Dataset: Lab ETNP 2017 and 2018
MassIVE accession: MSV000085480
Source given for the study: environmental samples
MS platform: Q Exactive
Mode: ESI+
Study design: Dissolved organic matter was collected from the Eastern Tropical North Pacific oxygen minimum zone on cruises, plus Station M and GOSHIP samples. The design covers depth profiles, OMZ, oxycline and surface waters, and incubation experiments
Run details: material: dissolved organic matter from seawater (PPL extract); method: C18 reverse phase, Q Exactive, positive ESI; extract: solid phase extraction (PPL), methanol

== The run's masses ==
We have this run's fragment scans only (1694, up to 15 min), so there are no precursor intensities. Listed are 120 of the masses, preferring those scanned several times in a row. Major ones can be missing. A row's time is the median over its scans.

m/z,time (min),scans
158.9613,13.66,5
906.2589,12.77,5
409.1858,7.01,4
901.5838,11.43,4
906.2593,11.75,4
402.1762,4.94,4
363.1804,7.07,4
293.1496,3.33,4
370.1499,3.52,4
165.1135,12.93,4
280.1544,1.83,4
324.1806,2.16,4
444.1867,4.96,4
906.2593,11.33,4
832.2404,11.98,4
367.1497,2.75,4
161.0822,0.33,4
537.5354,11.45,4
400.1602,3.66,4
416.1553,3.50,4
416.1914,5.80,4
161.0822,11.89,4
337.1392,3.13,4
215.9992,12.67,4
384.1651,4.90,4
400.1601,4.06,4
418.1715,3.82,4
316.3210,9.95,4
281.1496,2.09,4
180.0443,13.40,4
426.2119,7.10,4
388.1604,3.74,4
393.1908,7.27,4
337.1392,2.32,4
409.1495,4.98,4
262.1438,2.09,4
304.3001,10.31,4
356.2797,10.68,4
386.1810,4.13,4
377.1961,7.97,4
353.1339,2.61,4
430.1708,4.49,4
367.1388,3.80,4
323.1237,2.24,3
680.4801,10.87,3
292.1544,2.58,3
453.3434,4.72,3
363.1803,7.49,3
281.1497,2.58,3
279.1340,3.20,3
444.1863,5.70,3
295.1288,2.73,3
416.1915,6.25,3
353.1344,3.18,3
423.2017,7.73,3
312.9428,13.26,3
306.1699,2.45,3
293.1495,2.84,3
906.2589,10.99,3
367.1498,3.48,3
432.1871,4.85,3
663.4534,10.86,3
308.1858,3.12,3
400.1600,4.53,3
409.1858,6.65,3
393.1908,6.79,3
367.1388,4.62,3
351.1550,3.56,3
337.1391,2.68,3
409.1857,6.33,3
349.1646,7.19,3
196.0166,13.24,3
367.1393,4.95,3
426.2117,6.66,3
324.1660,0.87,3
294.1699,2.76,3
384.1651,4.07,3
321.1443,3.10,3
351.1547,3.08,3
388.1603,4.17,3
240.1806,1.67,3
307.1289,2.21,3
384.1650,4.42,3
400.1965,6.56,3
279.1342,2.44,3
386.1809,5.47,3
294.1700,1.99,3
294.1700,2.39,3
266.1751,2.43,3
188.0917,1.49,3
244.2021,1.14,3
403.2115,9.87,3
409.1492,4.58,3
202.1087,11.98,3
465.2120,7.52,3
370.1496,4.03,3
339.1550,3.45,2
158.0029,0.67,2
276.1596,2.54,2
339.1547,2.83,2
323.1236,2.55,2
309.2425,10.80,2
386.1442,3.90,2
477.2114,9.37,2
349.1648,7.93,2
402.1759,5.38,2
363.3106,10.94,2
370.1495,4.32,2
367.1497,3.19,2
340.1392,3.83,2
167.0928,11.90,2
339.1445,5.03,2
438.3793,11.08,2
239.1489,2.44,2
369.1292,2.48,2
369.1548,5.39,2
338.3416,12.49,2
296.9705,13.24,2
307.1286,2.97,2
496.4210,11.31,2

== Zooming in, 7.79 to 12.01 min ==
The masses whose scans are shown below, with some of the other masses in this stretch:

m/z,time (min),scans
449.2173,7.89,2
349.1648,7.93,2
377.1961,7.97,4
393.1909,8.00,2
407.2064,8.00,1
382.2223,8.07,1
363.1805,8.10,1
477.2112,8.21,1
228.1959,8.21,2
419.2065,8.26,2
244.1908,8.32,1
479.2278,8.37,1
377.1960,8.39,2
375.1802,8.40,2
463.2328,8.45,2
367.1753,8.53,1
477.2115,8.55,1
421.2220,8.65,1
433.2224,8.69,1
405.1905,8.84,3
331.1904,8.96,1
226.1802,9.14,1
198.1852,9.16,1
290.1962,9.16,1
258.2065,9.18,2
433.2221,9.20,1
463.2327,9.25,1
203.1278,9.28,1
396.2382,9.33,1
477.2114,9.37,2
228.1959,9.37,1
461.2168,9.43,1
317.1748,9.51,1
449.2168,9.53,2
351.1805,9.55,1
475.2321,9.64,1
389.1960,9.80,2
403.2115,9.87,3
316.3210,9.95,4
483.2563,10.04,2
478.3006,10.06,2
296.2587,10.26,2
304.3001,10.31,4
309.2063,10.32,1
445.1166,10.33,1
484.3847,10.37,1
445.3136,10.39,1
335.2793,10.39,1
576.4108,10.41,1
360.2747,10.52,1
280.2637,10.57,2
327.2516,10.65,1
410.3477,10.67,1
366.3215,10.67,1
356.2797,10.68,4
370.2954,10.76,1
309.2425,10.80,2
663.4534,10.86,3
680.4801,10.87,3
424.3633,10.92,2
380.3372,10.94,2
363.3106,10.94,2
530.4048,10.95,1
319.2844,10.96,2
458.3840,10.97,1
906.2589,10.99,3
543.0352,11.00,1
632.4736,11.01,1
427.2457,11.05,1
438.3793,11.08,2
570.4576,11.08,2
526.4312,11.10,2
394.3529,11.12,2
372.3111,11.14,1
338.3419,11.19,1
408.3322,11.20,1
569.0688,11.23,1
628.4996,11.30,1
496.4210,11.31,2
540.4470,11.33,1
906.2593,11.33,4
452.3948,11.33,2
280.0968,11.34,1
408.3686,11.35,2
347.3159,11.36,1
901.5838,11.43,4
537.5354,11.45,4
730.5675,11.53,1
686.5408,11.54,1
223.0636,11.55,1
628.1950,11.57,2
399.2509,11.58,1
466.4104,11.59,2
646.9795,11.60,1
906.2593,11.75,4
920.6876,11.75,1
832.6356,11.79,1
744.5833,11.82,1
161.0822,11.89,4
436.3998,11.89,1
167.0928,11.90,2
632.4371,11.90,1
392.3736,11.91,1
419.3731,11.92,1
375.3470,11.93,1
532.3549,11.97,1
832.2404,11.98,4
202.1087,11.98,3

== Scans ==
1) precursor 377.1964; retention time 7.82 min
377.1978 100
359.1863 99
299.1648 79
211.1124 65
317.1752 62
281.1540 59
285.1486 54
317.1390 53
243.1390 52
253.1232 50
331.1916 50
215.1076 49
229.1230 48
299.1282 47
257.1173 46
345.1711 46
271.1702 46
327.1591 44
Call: Likely formula C21H28O6 ([M+H]+, ion C21H29O6+).
Peak formulas, by exact mass: 211.1124: C15H15O+; 215.1076: C14H15O2+; 229.1230: C15H17O2+; 243.1390: C16H19O2+; 257.1173: C16H17O3+; 271.1702: C18H23O2+; 281.1540: C19H21O2+; 285.1486: C18H21O3+ (loss of C3H8O3); 299.1282: C18H19O4+; 299.1648: C19H23O3+ (loss of C2H6O3); 317.1390: C18H21O5+ (loss of C3H8O); 317.1752: C19H25O4+ (loss of C2H4O2); 327.1591: C20H23O4+; 331.1916: C20H27O4+ (loss of CH2O2); 359.1863: C21H27O5+ (loss of H2O); 377.1978: precursor

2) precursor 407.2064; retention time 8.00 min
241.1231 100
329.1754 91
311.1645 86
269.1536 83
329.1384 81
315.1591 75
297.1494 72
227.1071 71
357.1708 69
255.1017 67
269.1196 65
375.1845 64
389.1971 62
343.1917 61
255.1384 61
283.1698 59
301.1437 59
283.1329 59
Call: Likely formula C22H30O7 ([M+H]+, ion C22H31O7+).
Peak formulas, by exact mass: 227.1071: C15H15O2+; 241.1231: C16H17O2+; 255.1384: C17H19O2+; 269.1536: C18H21O2+; 283.1698: C19H23O2+; 297.1494: C19H21O3+; 301.1437: C18H21O4+; 311.1645: C20H23O3+; 315.1591: C19H23O4+ (loss of C3H8O3); 329.1384: C19H21O5+; 329.1754: C20H25O4+ (loss of C2H6O3); 343.1917: C21H27O4+ (loss of CH2O2 + H2O); 357.1708: C21H25O5+; 389.1971: C22H29O6+ (loss of H2O)

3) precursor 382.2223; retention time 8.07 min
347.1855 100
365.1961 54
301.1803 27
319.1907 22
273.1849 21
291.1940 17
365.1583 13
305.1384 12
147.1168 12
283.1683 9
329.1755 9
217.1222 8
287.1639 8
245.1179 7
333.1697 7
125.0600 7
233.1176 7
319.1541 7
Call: Likely formula C20H28O6 ([M+NH4]+, ion C20H32NO6+).
Peak formulas, by exact mass: 125.0600: C7H9O2+; 147.1168: C11H15+; 217.1222: C14H17O2+; 233.1176: C14H17O3+; 273.1849: C18H25O2+; 287.1639: C18H23O3+; 301.1803: C19H25O3+; 305.1384: C17H21O5+; 319.1541: C18H23O5+; 319.1907: C19H27O4+ (loss of CH5NO2); 329.1755: C20H25O4+ (loss of 2 H2O + NH3); 333.1697: C19H25O5+; 347.1855: C20H27O5+ (loss of H2O + NH3); 365.1961: C20H29O6+ (loss of NH3)

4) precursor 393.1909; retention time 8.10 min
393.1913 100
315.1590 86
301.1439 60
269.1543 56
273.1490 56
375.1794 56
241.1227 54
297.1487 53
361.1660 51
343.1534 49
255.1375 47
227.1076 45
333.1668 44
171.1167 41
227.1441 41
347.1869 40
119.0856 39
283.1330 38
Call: Likely formula C21H28O7 ([M+H]+, ion C21H29O7+).
Peak formulas, by exact mass: 119.0856: C9H11+; 171.1167: C13H15+; 227.1076: C15H15O2+; 227.1441: C16H19O+; 241.1227: C16H17O2+; 255.1375: C17H19O2+; 269.1543: C18H21O2+; 273.1490: C17H21O3+; 283.1330: C18H19O3+; 297.1487: C19H21O3+; 301.1439: C18H21O4+ (loss of C3H8O3); 315.1590: C19H23O4+ (loss of C2H6O3); 343.1534: C20H23O5+; 375.1794: C21H27O6+ (loss of H2O); 393.1913: precursor

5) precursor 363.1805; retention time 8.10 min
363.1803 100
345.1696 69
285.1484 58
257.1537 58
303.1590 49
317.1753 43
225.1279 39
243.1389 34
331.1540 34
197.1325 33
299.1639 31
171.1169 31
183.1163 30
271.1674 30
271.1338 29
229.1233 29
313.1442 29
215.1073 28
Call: Likely formula C20H26O6 ([M+H]+, ion C20H27O6+).
Peak formulas, by exact mass: 171.1169: C13H15+; 183.1163: C14H15+; 197.1325: C15H17+; 215.1073: C14H15O2+; 225.1279: C16H17O+; 229.1233: C15H17O2+; 243.1389: C16H19O2+; 257.1537: C17H21O2+; 271.1338: C17H19O3+ (loss of C3H8O3); 285.1484: C18H21O3+ (loss of C2H6O3); 299.1639: C19H23O3+ (loss of CH2O2 + H2O); 303.1590: C18H23O4+ (loss of C2H4O2); 313.1442: C19H21O4+; 317.1753: C19H25O4+ (loss of CH2O2); 331.1540: C19H23O5+ (loss of CH4O); 345.1696: C20H25O5+ (loss of H2O); 363.1803: precursor

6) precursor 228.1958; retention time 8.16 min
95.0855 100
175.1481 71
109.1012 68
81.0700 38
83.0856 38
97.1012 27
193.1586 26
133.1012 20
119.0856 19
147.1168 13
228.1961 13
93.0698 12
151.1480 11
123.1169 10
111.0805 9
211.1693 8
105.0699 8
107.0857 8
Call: The ion is C13H26NO2+. Likely class: Fatty Acyls.
Peak formulas, by exact mass: 81.0700: C6H9+; 83.0856: C6H11+; 93.0698: C7H9+; 95.0855: C7H11+; 97.1012: C7H13+; 105.0699: C8H9+; 107.0857: C8H11+; 109.1012: C8H13+; 111.0805: C7H11O+; 119.0856: C9H11+; 123.1169: C9H15+; 133.1012: C10H13+; 147.1168: C11H15+; 151.1480: C11H19+ (loss of C2H7NO2); 175.1481: C13H19+ (loss of 2 H2O + NH3); 193.1586: C13H21O+ (loss of H2O + NH3); 211.1693: C13H23O2+ (loss of NH3); 228.1961: precursor

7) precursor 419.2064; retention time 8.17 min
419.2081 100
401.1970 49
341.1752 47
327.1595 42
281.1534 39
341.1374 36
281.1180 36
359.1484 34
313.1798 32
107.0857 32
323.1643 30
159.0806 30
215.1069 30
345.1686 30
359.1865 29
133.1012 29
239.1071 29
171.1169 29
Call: The ion is C23H31O7+.
Peak formulas, by exact mass: 107.0857: C8H11+; 133.1012: C10H13+; 159.0806: C11H11O+; 171.1169: C13H15+; 215.1069: C14H15O2+; 239.1071: C16H15O2+; 281.1534: C19H21O2+; 313.1798: C20H25O3+; 323.1643: C21H23O3+; 327.1595: C20H23O4+ (loss of C3H8O3); 341.1752: C21H25O4+ (loss of C2H6O3); 359.1484: C20H23O6+ (loss of C3H8O); 359.1865: C21H27O5+ (loss of C2H4O2); 401.1970: C23H29O6+ (loss of H2O); 419.2081: precursor

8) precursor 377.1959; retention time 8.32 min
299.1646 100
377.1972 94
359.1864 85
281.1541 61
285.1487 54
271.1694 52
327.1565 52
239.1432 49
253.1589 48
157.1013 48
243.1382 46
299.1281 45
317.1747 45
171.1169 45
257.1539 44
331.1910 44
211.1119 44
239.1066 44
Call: Likely formula C21H28O6 ([M+H]+, ion C21H29O6+).
Peak formulas, by exact mass: 157.1013: C12H13+; 171.1169: C13H15+; 211.1119: C15H15O+; 239.1432: C17H19O+; 243.1382: C16H19O2+; 253.1589: C18H21O+; 257.1539: C17H21O2+; 271.1694: C18H23O2+; 281.1541: C19H21O2+; 285.1487: C18H21O3+ (loss of C3H8O3); 299.1281: C18H19O4+; 299.1646: C19H23O3+ (loss of C2H6O3); 317.1747: C19H25O4+ (loss of C2H4O2); 331.1910: C20H27O4+ (loss of CH2O2); 359.1864: C21H27O5+ (loss of H2O); 377.1972: precursor

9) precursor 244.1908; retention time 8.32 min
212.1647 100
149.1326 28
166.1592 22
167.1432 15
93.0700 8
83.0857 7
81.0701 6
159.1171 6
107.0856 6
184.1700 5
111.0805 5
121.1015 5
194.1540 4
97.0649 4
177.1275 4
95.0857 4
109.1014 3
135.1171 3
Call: Likely formula C13H25NO3 ([M+H]+, ion C13H26NO3+). Likely class: Fatty Acyls.
Peak formulas, by exact mass: 81.0701: C6H9+; 83.0857: C6H11+; 93.0700: C7H9+; 97.0649: C6H9O+; 107.0856: C8H11+; 111.0805: C7H11O+; 121.1015: C9H13+; 149.1326: C11H17+; 159.1171: C12H15+; 166.1592: C11H20N+ (loss of C2H6O3); 167.1432: C11H19O+ (loss of C2H7NO2); 184.1700: C11H22NO+ (loss of C2H4O2); 194.1540: C12H20NO+; 212.1647: C12H22NO2+ (loss of CH4O)

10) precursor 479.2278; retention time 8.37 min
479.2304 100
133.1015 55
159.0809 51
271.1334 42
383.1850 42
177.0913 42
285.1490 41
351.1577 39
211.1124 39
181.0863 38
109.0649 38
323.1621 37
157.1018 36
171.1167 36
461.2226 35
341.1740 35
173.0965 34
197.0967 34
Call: The ion is C25H35O9+.
Peak formulas, by exact mass: 109.0649: C7H9O+; 133.1015: C10H13+; 157.1018: C12H13+; 159.0809: C11H11O+; 171.1167: C13H15+; 173.0965: C12H13O+; 177.0913: C11H13O2+; 181.0863: C10H13O3+; 197.0967: C14H13O+; 211.1124: C15H15O+; 271.1334: C17H19O3+; 285.1490: C18H21O3+; 341.1740: C21H25O4+; 383.1850: C23H27O5+; 479.2304: precursor

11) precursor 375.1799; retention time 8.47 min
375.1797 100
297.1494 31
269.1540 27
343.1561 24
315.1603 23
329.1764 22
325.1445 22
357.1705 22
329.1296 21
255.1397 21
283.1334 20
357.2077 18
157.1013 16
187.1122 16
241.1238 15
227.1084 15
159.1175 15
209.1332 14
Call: The ion is C21H27O6+.
Peak formulas, by exact mass: 157.1013: C12H13+; 159.1175: C12H15+; 187.1122: C13H15O+; 209.1332: C16H17+; 269.1540: C18H21O2+; 283.1334: C18H19O3+ (loss of C3H8O3); 297.1494: C19H21O3+ (loss of C2H6O3); 315.1603: C19H23O4+ (loss of C2H4O2); 325.1445: C20H21O4+; 357.1705: C21H25O5+ (loss of H2O); 375.1797: precursor

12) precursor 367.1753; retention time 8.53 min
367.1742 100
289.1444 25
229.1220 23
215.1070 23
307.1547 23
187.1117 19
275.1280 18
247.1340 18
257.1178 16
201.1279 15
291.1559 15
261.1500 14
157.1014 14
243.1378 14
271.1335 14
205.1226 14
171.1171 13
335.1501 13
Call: Likely formula C19H26O7 ([M+H]+, ion C19H27O7+).
Peak formulas, by exact mass: 157.1014: C12H13+; 171.1171: C13H15+; 187.1117: C13H15O+; 201.1279: C14H17O+; 205.1226: C13H17O2+; 215.1070: C14H15O2+; 229.1220: C15H17O2+; 243.1378: C16H19O2+; 247.1340: C15H19O3+; 257.1178: C16H17O3+; 271.1335: C17H19O3+; 275.1280: C16H19O4+ (loss of C3H8O3); 289.1444: C17H21O4+ (loss of C2H6O3); 307.1547: C17H23O5+ (loss of C2H4O2); 335.1501: C18H23O6+ (loss of CH4O); 367.1742: precursor

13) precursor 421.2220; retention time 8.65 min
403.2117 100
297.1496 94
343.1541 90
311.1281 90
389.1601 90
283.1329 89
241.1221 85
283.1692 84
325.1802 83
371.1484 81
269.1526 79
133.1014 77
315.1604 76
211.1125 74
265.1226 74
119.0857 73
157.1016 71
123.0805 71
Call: The ion is C23H33O7+.
Peak formulas, by exact mass: 119.0857: C9H11+; 123.0805: C8H11O+; 133.1014: C10H13+; 157.1016: C12H13+; 211.1125: C15H15O+; 241.1221: C16H17O2+; 283.1692: C19H23O2+; 325.1802: C21H25O3+; 343.1541: C20H23O5+; 403.2117: C23H31O6+ (loss of H2O)

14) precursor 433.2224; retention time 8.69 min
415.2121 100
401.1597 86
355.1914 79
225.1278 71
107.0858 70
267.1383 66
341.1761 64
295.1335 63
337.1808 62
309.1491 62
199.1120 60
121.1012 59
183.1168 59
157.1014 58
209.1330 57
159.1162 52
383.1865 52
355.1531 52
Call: The ion is C24H33O7+.
Peak formulas, by exact mass: 107.0858: C8H11+; 121.1012: C9H13+; 157.1014: C12H13+; 159.1162: C12H15+; 183.1168: C14H15+; 199.1120: C14H15O+; 209.1330: C16H17+; 225.1278: C16H17O+; 267.1383: C18H19O2+; 337.1808: C22H25O3+; 341.1761: C21H25O4+ (loss of C3H8O3); 355.1914: C22H27O4+ (loss of C2H6O3); 383.1865: C23H27O5+; 415.2121: C24H31O6+ (loss of H2O)

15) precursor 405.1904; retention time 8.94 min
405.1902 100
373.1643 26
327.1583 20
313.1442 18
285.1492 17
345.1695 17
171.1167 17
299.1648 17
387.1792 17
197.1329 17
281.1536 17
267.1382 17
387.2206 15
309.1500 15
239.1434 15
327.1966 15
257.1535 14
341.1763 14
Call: The ion is C22H29O7+.
Peak formulas, by exact mass: 171.1167: C13H15+; 197.1329: C15H17+; 239.1434: C17H19O+; 257.1535: C17H21O2+; 267.1382: C18H19O2+; 281.1536: C19H21O2+; 285.1492: C18H21O3+; 299.1648: C19H23O3+; 313.1442: C19H21O4+ (loss of C3H8O3); 327.1583: C20H23O4+ (loss of C2H6O3); 327.1966: C21H27O3+ (loss of CH2O4); 345.1695: C20H25O5+ (loss of C2H4O2); 373.1643: C21H25O6+ (loss of CH4O); 405.1902: precursor

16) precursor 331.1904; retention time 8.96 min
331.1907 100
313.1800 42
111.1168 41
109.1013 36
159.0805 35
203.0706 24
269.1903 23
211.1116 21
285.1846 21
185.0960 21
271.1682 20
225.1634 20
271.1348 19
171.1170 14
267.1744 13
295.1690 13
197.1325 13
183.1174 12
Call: The ion is C20H27O4+.
Peak formulas, by exact mass: 109.1013: C8H13+; 111.1168: C8H15+; 159.0805: C11H11O+; 171.1170: C13H15+; 183.1174: C14H15+; 185.0960: C13H13O+; 197.1325: C15H17+; 203.0706: C12H11O3+; 211.1116: C15H15O+; 225.1634: C17H21+; 267.1744: C19H23O+ (loss of CH2O2 + H2O); 269.1903: C19H25O+ (loss of CH2O3); 285.1846: C19H25O2+ (loss of CH2O2); 295.1690: C20H23O2+ (loss of 2 H2O); 313.1800: C20H25O3+ (loss of H2O); 331.1907: precursor

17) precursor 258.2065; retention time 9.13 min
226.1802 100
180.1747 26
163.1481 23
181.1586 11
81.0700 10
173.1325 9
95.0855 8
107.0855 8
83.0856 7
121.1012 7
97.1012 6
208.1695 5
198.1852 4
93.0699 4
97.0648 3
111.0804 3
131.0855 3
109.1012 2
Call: The ion is C14H28NO3+. Likely class: Fatty Acyls.
Peak formulas, by exact mass: 81.0700: C6H9+; 83.0856: C6H11+; 95.0855: C7H11+; 97.1012: C7H13+; 107.0855: C8H11+; 121.1012: C9H13+; 163.1481: C12H19+; 173.1325: C13H17+; 180.1747: C12H22N+ (loss of C2H6O3); 181.1586: C12H21O+ (loss of C2H7NO2); 198.1852: C12H24NO+ (loss of C2H4O2); 208.1695: C13H22NO+; 226.1802: C13H24NO2+ (loss of CH4O)

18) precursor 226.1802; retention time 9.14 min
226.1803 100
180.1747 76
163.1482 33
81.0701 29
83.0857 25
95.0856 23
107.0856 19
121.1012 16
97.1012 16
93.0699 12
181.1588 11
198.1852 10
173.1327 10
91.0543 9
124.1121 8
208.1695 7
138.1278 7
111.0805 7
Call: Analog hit: Brassylic acid | O=C(O)CCCCCCCCCCCC(=O)O | [M+H-H2O]+ | delta -0.9840 | +HN -O. That gives C13H24NO2+. Likely change: O replaced by NH (such as acid to amide). The scaffold is a hypothesis.
Peak formulas, by exact mass: 81.0701: C6H9+; 83.0857: C6H11+; 91.0543: C7H7+; 93.0699: C7H9+; 95.0856: C7H11+; 97.1012: C7H13+; 107.0856: C8H11+; 111.0805: C7H11O+; 121.1012: C9H13+; 124.1121: C8H14N+; 138.1278: C9H16N+ (loss of C4H8O2); 163.1482: C12H19+ (loss of CH5NO2); 173.1327: C13H17+ (loss of 2 H2O + NH3); 180.1747: C12H22N+ (loss of CH2O2); 181.1588: C12H21O+ (loss of CH3NO); 208.1695: C13H22NO+ (loss of H2O); 226.1803: precursor

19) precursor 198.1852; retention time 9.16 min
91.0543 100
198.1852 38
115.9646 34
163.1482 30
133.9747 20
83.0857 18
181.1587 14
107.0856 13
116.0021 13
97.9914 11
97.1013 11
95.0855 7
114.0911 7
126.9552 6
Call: The ion is C12H24NO+.
Peak formulas, by exact mass: 83.0857: C6H11+; 91.0543: C7H7+; 95.0855: C7H11+; 97.1013: C7H13+; 107.0856: C8H11+; 114.0911: C6H12NO+ (loss of C6H12); 163.1482: C12H19+ (loss of H2O + NH3); 181.1587: C12H21O+ (loss of NH3); 198.1852: precursor

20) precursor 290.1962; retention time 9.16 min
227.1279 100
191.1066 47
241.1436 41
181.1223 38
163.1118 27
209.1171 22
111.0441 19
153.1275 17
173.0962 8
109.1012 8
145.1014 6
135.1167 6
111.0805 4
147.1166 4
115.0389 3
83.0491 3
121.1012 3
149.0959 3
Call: Level 3: related to the [M+NH4]+ ion of 4-Oxododecanedioic acid, O=C(O)CCCCCCCC(=O)CCC(=O)O, with +C2H4 (+28.0313 Da). Ion C14H28NO5+, neutral C14H24O5. The formula is firmer than the structure.
Peak formulas, by exact mass: 83.0491: C5H7O+; 109.1012: C8H13+; 111.0441: C6H7O2+; 111.0805: C7H11O+; 121.1012: C9H13+; 135.1167: C10H15+; 145.1014: C11H13+; 147.1166: C11H15+; 149.0959: C10H13O+; 153.1275: C10H17O+; 163.1118: C11H15O+; 173.0962: C12H13O+; 181.1223: C11H17O2+; 191.1066: C12H15O2+; 209.1171: C12H17O3+; 227.1279: C12H19O4+

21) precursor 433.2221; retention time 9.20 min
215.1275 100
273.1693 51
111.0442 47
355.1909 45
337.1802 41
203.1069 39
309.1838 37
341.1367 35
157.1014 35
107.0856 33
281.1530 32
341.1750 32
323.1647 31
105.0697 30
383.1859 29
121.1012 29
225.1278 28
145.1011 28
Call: Likely formula C24H32O7 ([M+H]+, ion C24H33O7+).
Peak formulas, by exact mass: 105.0697: C8H9+; 107.0856: C8H11+; 111.0442: C6H7O2+; 121.1012: C9H13+; 145.1011: C11H13+; 157.1014: C12H13+; 203.1069: C13H15O2+; 215.1275: C11H19O4+; 225.1278: C16H17O+; 273.1693: C14H25O5+; 281.1530: C19H21O2+; 323.1647: C21H23O3+; 337.1802: C22H25O3+; 341.1750: C21H25O4+ (loss of C3H8O3); 355.1909: C22H27O4+ (loss of C2H6O3); 383.1859: C23H27O5+
Structure candidates for C24H32O7 [M+H]+, most likely first: Eplerenone hydroxy acid, COC(=O)C1CC2=CC(=O)CCC2(C)C23OC2CC2(C)C(CCC2(O)CCC(=O)O)C13 (18%); Chrolactomycin, C=C1C(=O)C2(OC)C(=O)OC34CC(C)C(C(=O)O)=CC3CCCC(C)CC(C)C1OC24 (12%); not listed (70%)

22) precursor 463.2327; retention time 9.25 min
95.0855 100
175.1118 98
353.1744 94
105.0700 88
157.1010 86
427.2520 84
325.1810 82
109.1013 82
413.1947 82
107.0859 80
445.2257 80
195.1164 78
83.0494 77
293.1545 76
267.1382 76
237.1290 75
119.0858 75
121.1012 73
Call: The ion is C25H35O8+.
Peak formulas, by exact mass: 83.0494: C5H7O+; 95.0855: C7H11+; 105.0700: C8H9+; 107.0859: C8H11+; 109.1013: C8H13+; 119.0858: C9H11+; 121.1012: C9H13+; 157.1010: C12H13+; 175.1118: C12H15O+; 195.1164: C15H15+; 267.1382: C18H19O2+; 325.1810: C21H25O3+; 353.1744: C22H25O4+

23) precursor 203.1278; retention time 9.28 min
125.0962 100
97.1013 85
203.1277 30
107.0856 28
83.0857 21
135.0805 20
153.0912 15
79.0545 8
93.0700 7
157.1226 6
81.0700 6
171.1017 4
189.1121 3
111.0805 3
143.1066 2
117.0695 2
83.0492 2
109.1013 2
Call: The ion is C10H19O4+. May be an in-source fragment.
Peak formulas, by exact mass: 79.0545: C6H7+; 81.0700: C6H9+; 83.0857: C6H11+; 93.0700: C7H9+; 97.1013: C7H13+; 107.0856: C8H11+; 125.0962: C8H13O+ (loss of C2H6O3); 135.0805: C9H11O+; 153.0912: C9H13O2+; 157.1226: C9H17O2+ (loss of CH2O2); 171.1017: C9H15O3+ (loss of CH4O); 203.1277: precursor

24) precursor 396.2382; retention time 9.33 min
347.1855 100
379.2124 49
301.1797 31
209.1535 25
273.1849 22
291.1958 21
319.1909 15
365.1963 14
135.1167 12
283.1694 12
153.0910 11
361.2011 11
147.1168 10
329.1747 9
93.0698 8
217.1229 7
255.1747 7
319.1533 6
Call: Likely formula C21H30O6 ([M+NH4]+, ion C21H34NO6+).
Peak formulas, by exact mass: 93.0698: C7H9+; 135.1167: C10H15+; 147.1168: C11H15+; 153.0910: C9H13O2+; 209.1535: C13H21O2+; 217.1229: C14H17O2+; 255.1747: C18H23O+; 273.1849: C18H25O2+; 283.1694: C19H23O2+; 291.1958: C18H27O3+; 301.1797: C19H25O3+; 319.1533: C18H23O5+; 319.1909: C19H27O4+ (loss of C2H7NO2); 329.1747: C20H25O4+; 347.1855: C20H27O5+; 361.2011: C21H29O5+ (loss of H2O + NH3); 365.1963: C20H29O6+ (loss of CH5N); 379.2124: C21H31O6+ (loss of NH3)

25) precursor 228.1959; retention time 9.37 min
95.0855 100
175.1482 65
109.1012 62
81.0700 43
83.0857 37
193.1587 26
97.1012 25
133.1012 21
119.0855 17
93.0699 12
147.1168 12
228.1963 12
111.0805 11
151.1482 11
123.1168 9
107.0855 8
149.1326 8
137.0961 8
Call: The ion is C13H26NO2+. Likely class: Fatty Acyls.
Peak formulas, by exact mass: 81.0700: C6H9+; 83.0857: C6H11+; 93.0699: C7H9+; 95.0855: C7H11+; 97.1012: C7H13+; 107.0855: C8H11+; 109.1012: C8H13+; 111.0805: C7H11O+; 119.0855: C9H11+; 123.1168: C9H15+; 133.1012: C10H13+; 147.1168: C11H15+; 149.1326: C11H17+; 151.1482: C11H19+ (loss of C2H7NO2); 175.1482: C13H19+ (loss of 2 H2O + NH3); 193.1587: C13H21O+ (loss of H2O + NH3); 228.1963: precursor

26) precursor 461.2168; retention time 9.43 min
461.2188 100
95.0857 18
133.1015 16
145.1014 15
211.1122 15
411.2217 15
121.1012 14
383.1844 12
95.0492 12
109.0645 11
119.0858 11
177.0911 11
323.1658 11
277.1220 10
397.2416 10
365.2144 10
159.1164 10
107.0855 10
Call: The ion is C25H33O8+.
Peak formulas, by exact mass: 95.0492: C6H7O+; 95.0857: C7H11+; 107.0855: C8H11+; 109.0645: C7H9O+; 119.0858: C9H11+; 121.1012: C9H13+; 133.1015: C10H13+; 145.1014: C11H13+; 159.1164: C12H15+; 177.0911: C11H13O2+; 211.1122: C15H15O+; 461.2188: precursor

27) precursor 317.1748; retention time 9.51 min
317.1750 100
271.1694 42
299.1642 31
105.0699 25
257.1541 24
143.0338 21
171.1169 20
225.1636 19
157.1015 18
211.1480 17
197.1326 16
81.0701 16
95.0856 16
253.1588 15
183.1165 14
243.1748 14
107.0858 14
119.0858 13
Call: Likely formula C19H24O4 ([M+H]+, ion C19H25O4+).
Peak formulas, by exact mass: 81.0701: C6H9+; 95.0856: C7H11+; 105.0699: C8H9+; 107.0858: C8H11+; 119.0858: C9H11+; 143.0338: C6H7O4+; 157.1015: C12H13+; 171.1169: C13H15+; 183.1165: C14H15+; 197.1326: C15H17+; 211.1480: C16H19+; 225.1636: C17H21+ (loss of C2H4O4); 243.1748: C17H23O+ (loss of C2H2O3); 253.1588: C18H21O+ (loss of CH2O2 + H2O); 257.1541: C17H21O2+ (loss of C2H4O2); 271.1694: C18H23O2+ (loss of CH2O2); 299.1642: C19H23O3+ (loss of H2O); 317.1750: precursor

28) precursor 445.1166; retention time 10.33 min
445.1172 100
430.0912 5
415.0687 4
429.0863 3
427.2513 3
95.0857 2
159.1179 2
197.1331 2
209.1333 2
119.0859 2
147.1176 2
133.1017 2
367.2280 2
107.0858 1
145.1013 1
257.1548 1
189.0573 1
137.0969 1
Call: By mass alone: 145.1013 C11H13+, 133.1017 C10H13+, 119.0859 C9H11+, 107.0858 C8H11+, 95.0857 C7H11+.

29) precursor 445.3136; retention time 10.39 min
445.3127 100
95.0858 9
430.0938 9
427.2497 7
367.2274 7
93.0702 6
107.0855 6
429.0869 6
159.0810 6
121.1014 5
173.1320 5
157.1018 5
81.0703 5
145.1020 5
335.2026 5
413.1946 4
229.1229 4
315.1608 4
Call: Likely formula C22H46O7 ([M+Na]+, ion C22H46NaO7+). Likely class: Organooxygen compounds. This ion alone may not settle the call.
Peak formulas, by exact mass: 81.0703: C6H9+; 93.0702: C7H9+; 95.0858: C7H11+; 107.0855: C8H11+; 121.1014: C9H13+; 145.1020: C11H13+; 157.1018: C12H13+; 159.0810: C11H11O+; 173.1320: C13H17+; 445.3127: precursor

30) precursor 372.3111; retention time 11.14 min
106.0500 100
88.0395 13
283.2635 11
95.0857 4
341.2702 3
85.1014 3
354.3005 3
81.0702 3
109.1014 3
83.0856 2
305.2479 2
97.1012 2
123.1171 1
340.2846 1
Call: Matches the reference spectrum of Ser-C18:0. Formula C21H41NO4, ion [M+H]+, structure CCCCCCCCCCCCCCCCCC(=O)NC(CO)C(=O)O. Chain isomers are possible.
Peak formulas, by exact mass: 81.0702: C6H9+; 83.0856: C6H11+; 85.1014: C6H13+; 88.0395: C3H6NO2+; 95.0857: C7H11+; 97.1012: C7H13+; 106.0500: C3H8NO3+; 109.1014: C8H13+; 123.1171: C9H15+; 283.2635: C18H35O2+ (loss of C3H7NO2); 354.3005: C21H40NO3+ (loss of H2O)

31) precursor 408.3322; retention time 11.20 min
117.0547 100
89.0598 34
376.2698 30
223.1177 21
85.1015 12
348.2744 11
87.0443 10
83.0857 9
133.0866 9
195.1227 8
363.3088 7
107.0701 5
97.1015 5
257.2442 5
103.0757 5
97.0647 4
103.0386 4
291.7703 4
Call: Likely formula C21H42O6 ([M+NH4]+, ion C21H46NO6+). Likely class: Carboxylic acids and derivatives.
Peak formulas, by exact mass: 83.0857: C6H11+; 85.1015: C6H13+; 87.0443: C4H7O2+; 97.0647: C6H9O+; 97.1015: C7H13+; 103.0386: C4H7O3+; 103.0757: C5H11O2+; 107.0701: C4H11O3+; 117.0547: C5H9O3+; 195.1227: C8H19O5+; 223.1177: C9H19O6+; 348.2744: C18H38NO5+ (loss of C3H8O)
Structure candidates for C21H42O6 [M+NH4]+, most likely first: 2-[2-[2-(2-dodecoxyethoxy)ethoxy]ethoxy]ethyl formate, CCCCCCCCCCCCOCCOCCOCCOCCOC=O (42%); not listed (58%)

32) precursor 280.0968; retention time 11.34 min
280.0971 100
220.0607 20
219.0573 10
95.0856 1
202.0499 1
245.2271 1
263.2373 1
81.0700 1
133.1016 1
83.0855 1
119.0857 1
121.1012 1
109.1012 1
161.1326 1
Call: Probably not a sample metabolite as such: calcium adduct ion, CaC11H18N3O3+.

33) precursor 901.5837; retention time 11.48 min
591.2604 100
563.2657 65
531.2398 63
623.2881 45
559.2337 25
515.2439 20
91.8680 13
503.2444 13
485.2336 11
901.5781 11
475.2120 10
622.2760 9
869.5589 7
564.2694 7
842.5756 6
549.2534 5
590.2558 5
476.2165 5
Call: Likely formula C56H76N4O6 ([M+H]+, ion C56H77N4O6+).
Peak formulas, by exact mass: 531.2398: C33H31N4O3+; 559.2337: C34H31N4O4+; 563.2657: C34H35N4O4+; 590.2558: C37H36NO6+; 591.2604: C35H35N4O5+; 623.2881: C36H39N4O6+; 869.5589: C55H73N4O5+ (loss of CH4O); 901.5781: precursor

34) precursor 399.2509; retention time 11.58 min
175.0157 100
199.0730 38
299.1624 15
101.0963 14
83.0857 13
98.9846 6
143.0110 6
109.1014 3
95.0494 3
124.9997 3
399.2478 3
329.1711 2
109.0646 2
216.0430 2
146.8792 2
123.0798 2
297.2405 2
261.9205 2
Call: [M+H]+ of C18H39O7P; best candidate, uncertain: Tri(butoxyethyl)phosphate, CCCCOCCOP(=O)(OCCOCCCC)OCCOCCCC. A better scan would help confirm this.
Peak formulas, by exact mass: 83.0857: C6H11+; 98.9846: H4O4P+; 101.0963: C6H13O+; 143.0110: C2H8O5P+; 175.0157: C6H8O4P+; 199.0730: C6H16O5P+; 299.1624: C12H28O6P+; 399.2478: precursor
Structure candidates for C18H39O7P [M+H]+, most likely first: Tri(butoxyethyl)phosphate, CCCCOCCOP(=O)(OCCOCCCC)OCCOCCCC (68%); tris[2-(2-methylpropoxy)ethyl] phosphate, CC(C)COCCOP(=O)(OCCOCC(C)C)OCCOCC(C)C (5%); tris[1-(2-methylpropoxy)ethyl] phosphate, CC(C)COC(C)OP(=O)(OC(C)OCC(C)C)OC(C)OCC(C)C (3%); not listed (24%)

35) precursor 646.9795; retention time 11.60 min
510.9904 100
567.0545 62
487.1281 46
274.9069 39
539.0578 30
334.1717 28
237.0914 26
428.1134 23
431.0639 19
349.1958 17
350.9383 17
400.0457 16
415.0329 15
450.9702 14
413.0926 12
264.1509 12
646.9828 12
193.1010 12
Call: Not annotated.

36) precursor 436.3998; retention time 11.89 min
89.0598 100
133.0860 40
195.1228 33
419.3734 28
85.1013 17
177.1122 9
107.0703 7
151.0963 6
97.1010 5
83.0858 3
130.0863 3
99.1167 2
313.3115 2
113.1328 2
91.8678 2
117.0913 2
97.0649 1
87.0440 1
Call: [M+NH4]+ of C24H50O5; probably 2-[2-[2-(2-hexadecoxyethoxy)ethoxy]ethoxy]ethanol, CCCCCCCCCCCCCCCCOCCOCCOCCOCCO or a near isomer.
Peak formulas, by exact mass: 85.1013: C6H13+; 97.1010: C7H13+; 107.0703: C4H11O3+; 151.0963: C6H15O4+; 195.1228: C8H19O5+; 419.3734: C24H51O5+ (loss of NH3)

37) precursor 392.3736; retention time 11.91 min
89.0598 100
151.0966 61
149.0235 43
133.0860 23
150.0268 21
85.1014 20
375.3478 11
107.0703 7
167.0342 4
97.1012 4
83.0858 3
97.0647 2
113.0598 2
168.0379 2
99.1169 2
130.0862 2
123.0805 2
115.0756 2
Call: Likely formula C22H46O4 ([M+NH4]+, ion C22H50NO4+).
Peak formulas, by exact mass: 85.1014: C6H13+; 97.1012: C7H13+; 107.0703: C4H11O3+; 151.0966: C6H15O4+; 375.3478: C22H47O4+ (loss of NH3)
Structure candidates for C22H46O4 [M+NH4]+, most likely first: 2-[2-(2-hexadecoxyethoxy)ethoxy]ethanol, CCCCCCCCCCCCCCCCOCCOCCOCCO (52%); 2-[2-[2-(2-hexyldecoxy)ethoxy]ethoxy]ethanol, CCCCCCCCC(CCCCCC)COCCOCCOCCO (4%); CC(C)CCCCCCCCCCCCCOCCOCCOCCO (in silico) (3%); not listed (41%)

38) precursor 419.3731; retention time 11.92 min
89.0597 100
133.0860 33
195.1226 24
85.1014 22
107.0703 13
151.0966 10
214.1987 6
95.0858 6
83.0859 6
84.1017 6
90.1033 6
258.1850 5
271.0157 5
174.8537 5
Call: Comes out with scan 36, and together they fit one molecule, C24H50O5, as [M+NH4]+ there and [M+H]+ here. So this ion is probably C24H51O5+.
Peak formulas, by exact mass: 83.0859: C6H11+; 85.1014: C6H13+; 95.0858: C7H11+; 107.0703: C4H11O3+; 151.0966: C6H15O4+; 195.1226: C8H19O5+

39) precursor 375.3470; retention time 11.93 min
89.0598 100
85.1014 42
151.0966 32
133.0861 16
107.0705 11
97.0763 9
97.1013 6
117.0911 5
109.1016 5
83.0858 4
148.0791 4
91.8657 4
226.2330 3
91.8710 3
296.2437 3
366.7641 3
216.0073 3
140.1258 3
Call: Comes out with scan 37, and the two masses fit one molecule, C22H46O4, as [M+NH4]+ there and [M+H]+ here. Tentatively 2-[2-(2-hexadecoxyethoxy)ethoxy]ethanol, CCCCCCCCCCCCCCCCOCCOCCOCCO or a related isomer (C22H46O4, [M+H]+). Likely class: Organooxygen compounds.
Peak formulas, by exact mass: 83.0858: C6H11+; 85.1014: C6H13+; 97.1013: C7H13+; 107.0705: C4H11O3+; 109.1016: C8H13+; 117.0911: C6H13O2+; 151.0966: C6H15O4+

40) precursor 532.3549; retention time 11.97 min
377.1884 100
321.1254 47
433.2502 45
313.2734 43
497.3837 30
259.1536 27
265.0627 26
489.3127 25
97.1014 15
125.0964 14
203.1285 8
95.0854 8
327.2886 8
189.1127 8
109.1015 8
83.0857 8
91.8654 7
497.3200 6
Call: By mass alone: 125.0964 C8H13O+, 109.1015 C8H13+, 97.1014 C7H13+, 95.0854 C7H11+, 83.0857 C6H11+.

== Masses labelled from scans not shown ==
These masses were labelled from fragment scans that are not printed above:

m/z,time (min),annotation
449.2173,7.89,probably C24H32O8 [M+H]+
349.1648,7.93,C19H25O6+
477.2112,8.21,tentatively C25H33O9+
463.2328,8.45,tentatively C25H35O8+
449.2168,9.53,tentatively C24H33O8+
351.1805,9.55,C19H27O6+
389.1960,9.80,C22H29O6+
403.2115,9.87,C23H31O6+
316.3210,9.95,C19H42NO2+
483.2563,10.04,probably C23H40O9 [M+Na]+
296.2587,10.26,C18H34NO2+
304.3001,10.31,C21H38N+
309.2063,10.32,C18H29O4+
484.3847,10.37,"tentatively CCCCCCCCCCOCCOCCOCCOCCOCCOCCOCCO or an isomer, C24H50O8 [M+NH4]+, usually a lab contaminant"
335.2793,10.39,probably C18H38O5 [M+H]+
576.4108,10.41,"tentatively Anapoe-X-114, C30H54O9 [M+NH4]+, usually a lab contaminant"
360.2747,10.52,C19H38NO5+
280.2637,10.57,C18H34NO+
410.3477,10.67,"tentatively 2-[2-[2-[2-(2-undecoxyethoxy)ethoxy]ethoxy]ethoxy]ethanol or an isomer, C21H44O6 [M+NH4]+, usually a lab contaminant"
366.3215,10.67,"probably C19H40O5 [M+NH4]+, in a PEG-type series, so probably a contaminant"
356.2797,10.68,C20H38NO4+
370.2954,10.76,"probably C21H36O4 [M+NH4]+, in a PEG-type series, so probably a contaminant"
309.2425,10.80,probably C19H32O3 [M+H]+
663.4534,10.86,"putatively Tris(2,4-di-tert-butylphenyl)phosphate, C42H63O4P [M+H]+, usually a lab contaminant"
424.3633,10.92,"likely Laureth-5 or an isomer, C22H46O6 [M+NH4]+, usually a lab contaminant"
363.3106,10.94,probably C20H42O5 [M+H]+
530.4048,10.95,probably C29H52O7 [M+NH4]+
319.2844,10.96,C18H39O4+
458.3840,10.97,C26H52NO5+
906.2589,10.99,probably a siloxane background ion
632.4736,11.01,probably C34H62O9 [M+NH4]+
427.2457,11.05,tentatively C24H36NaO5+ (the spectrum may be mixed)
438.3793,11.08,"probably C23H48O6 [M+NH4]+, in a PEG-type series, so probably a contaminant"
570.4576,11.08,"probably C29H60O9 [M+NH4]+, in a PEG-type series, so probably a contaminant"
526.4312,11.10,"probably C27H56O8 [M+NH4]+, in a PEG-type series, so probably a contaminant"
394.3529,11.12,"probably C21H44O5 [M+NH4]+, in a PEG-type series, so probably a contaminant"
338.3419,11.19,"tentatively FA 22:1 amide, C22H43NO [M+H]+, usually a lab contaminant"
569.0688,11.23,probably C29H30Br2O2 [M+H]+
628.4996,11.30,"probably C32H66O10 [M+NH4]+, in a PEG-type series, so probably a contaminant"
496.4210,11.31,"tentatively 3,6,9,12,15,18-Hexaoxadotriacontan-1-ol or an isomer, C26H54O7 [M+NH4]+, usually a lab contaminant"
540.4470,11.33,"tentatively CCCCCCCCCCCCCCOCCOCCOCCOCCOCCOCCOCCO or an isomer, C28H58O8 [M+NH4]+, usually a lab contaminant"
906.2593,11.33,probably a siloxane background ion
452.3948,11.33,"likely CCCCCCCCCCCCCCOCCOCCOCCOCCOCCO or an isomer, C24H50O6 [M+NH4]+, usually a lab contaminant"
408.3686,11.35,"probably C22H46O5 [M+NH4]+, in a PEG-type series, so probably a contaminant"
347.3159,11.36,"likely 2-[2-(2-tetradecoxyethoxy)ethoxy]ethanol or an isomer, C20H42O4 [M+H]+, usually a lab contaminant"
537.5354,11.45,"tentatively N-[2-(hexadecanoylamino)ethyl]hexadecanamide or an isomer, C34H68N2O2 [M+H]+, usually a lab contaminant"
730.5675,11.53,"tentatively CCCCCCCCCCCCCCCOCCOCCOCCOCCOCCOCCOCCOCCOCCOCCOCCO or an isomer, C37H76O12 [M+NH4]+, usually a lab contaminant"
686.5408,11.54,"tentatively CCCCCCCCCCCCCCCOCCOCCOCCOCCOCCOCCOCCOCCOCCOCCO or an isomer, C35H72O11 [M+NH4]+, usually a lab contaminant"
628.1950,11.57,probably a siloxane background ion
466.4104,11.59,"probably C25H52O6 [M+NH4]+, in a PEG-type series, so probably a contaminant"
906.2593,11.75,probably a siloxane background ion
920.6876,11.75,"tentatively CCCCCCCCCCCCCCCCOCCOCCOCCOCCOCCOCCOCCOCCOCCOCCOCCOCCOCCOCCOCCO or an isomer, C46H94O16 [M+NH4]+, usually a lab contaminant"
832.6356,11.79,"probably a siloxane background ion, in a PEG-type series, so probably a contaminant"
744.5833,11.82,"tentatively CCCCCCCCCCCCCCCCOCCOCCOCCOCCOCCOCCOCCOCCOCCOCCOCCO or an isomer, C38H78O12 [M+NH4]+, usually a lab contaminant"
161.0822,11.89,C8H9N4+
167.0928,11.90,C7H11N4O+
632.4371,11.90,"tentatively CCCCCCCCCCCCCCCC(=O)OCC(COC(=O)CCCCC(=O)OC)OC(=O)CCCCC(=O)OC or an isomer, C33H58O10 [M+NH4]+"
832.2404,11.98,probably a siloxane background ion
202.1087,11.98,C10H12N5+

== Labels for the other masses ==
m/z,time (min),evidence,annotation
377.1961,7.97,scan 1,probably C21H28O6 [M+H]+
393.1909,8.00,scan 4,probably C21H28O7 [M+H]+
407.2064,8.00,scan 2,probably C22H30O7 [M+H]+
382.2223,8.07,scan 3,probably C20H28O6 [M+NH4]+
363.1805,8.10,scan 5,probably C20H26O6 [M+H]+
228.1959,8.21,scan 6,C13H26NO2+
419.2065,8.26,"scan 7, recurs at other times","C23H31O7+ (perhaps background, or a peak's tail)"
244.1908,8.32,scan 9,probably C13H25NO3 [M+H]+
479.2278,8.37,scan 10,C25H35O9+
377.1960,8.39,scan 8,probably C21H28O6 [M+H]+
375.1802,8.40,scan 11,C21H27O6+
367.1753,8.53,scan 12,probably C19H26O7 [M+H]+
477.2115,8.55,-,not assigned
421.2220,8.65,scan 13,C23H33O7+
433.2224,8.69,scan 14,C24H33O7+
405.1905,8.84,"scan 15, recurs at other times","C22H29O7+ (perhaps background, or a peak's tail)"
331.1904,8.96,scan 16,C20H27O4+
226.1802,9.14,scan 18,C13H24NO2+
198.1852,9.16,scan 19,C12H24NO+
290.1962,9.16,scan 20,probably C14H24O5 [M+NH4]+
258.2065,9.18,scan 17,C14H28NO3+
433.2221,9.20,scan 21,probably C24H32O7 [M+H]+
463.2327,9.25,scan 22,C25H35O8+
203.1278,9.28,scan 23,C10H19O4+
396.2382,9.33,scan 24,probably C21H30O6 [M+NH4]+
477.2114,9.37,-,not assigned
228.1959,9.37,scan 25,C13H26NO2+
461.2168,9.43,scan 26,C25H33O8+
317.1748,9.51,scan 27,probably C19H24O4 [M+H]+
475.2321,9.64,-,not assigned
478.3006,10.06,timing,probably [M+NH4]+ of the molecule that gives 483.2563 (C23H40O9)
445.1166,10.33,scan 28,not assigned
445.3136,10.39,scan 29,probably C22H46O7 [M+Na]+
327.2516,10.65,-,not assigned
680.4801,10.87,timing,"probably [M+NH4]+ of the molecule that gives 663.4534 (putatively Tris(2,4-di-tert-butylphenyl)phosphate), usually a lab contaminant"
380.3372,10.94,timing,probably [M+NH4]+ of the molecule that gives 363.3106 (C20H42O5)
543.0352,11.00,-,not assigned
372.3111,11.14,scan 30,"putatively Ser-C18:0 or an isomer, C21H41NO4 [M+H]+"
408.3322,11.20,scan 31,probably C21H42O6 [M+NH4]+
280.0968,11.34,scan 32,probably a calcium adduct ion
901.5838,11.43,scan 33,probably C56H76N4O6 [M+H]+
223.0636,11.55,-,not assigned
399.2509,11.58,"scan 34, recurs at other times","tentatively Tri(butoxyethyl)phosphate, C18H39O7P [M+H]+, usually a lab contaminant (perhaps background, or a peak's tail)"
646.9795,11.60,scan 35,not assigned
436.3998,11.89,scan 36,"likely 2-[2-[2-(2-hexadecoxyethoxy)ethoxy]ethoxy]ethanol or an isomer, C24H50O5 [M+NH4]+, usually a lab contaminant"
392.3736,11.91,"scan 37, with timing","probably [M+NH4]+ of the molecule that gives 375.3470 (tentatively 2-[2-(2-hexadecoxyethoxy)ethoxy]ethanol or an isomer), usually a lab contaminant"
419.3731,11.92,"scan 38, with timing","probably [M+H]+ of the molecule that gives 436.3998 (C24H50O5), usually a lab contaminant"
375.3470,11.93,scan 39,"tentatively 2-[2-(2-hexadecoxyethoxy)ethoxy]ethanol or an isomer, C22H46O4 [M+H]+, usually a lab contaminant"
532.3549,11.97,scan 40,not assigned

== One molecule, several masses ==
- At 10.04 min, 2 masses probably come from one molecule, C23H40O9: 483.2563 [M+Na]+ and 478.3006 [M+NH4]+.
- At 10.86 min, 2 masses probably come from one molecule, putatively Tris(2,4-di-tert-butylphenyl)phosphate (C42H63O4P), usually a lab contaminant: 663.4534 [M+H]+ and 680.4801 [M+NH4]+.
- At 10.94 min, 2 masses probably come from one molecule, C20H42O5: 363.3106 [M+H]+ and 380.3372 [M+NH4]+.
- At 11.89 min, 2 masses probably come from one molecule, likely 2-[2-[2-(2-hexadecoxyethoxy)ethoxy]ethoxy]ethanol or an isomer (C24H50O5), usually a lab contaminant: 436.3998 [M+NH4]+ and 419.3731 [M+H]+.
- At 11.93 min, 2 masses probably come from one molecule, tentatively 2-[2-(2-hexadecoxyethoxy)ethoxy]ethanol or an isomer (C22H46O4), usually a lab contaminant: 375.3470 [M+H]+ and 392.3736 [M+NH4]+.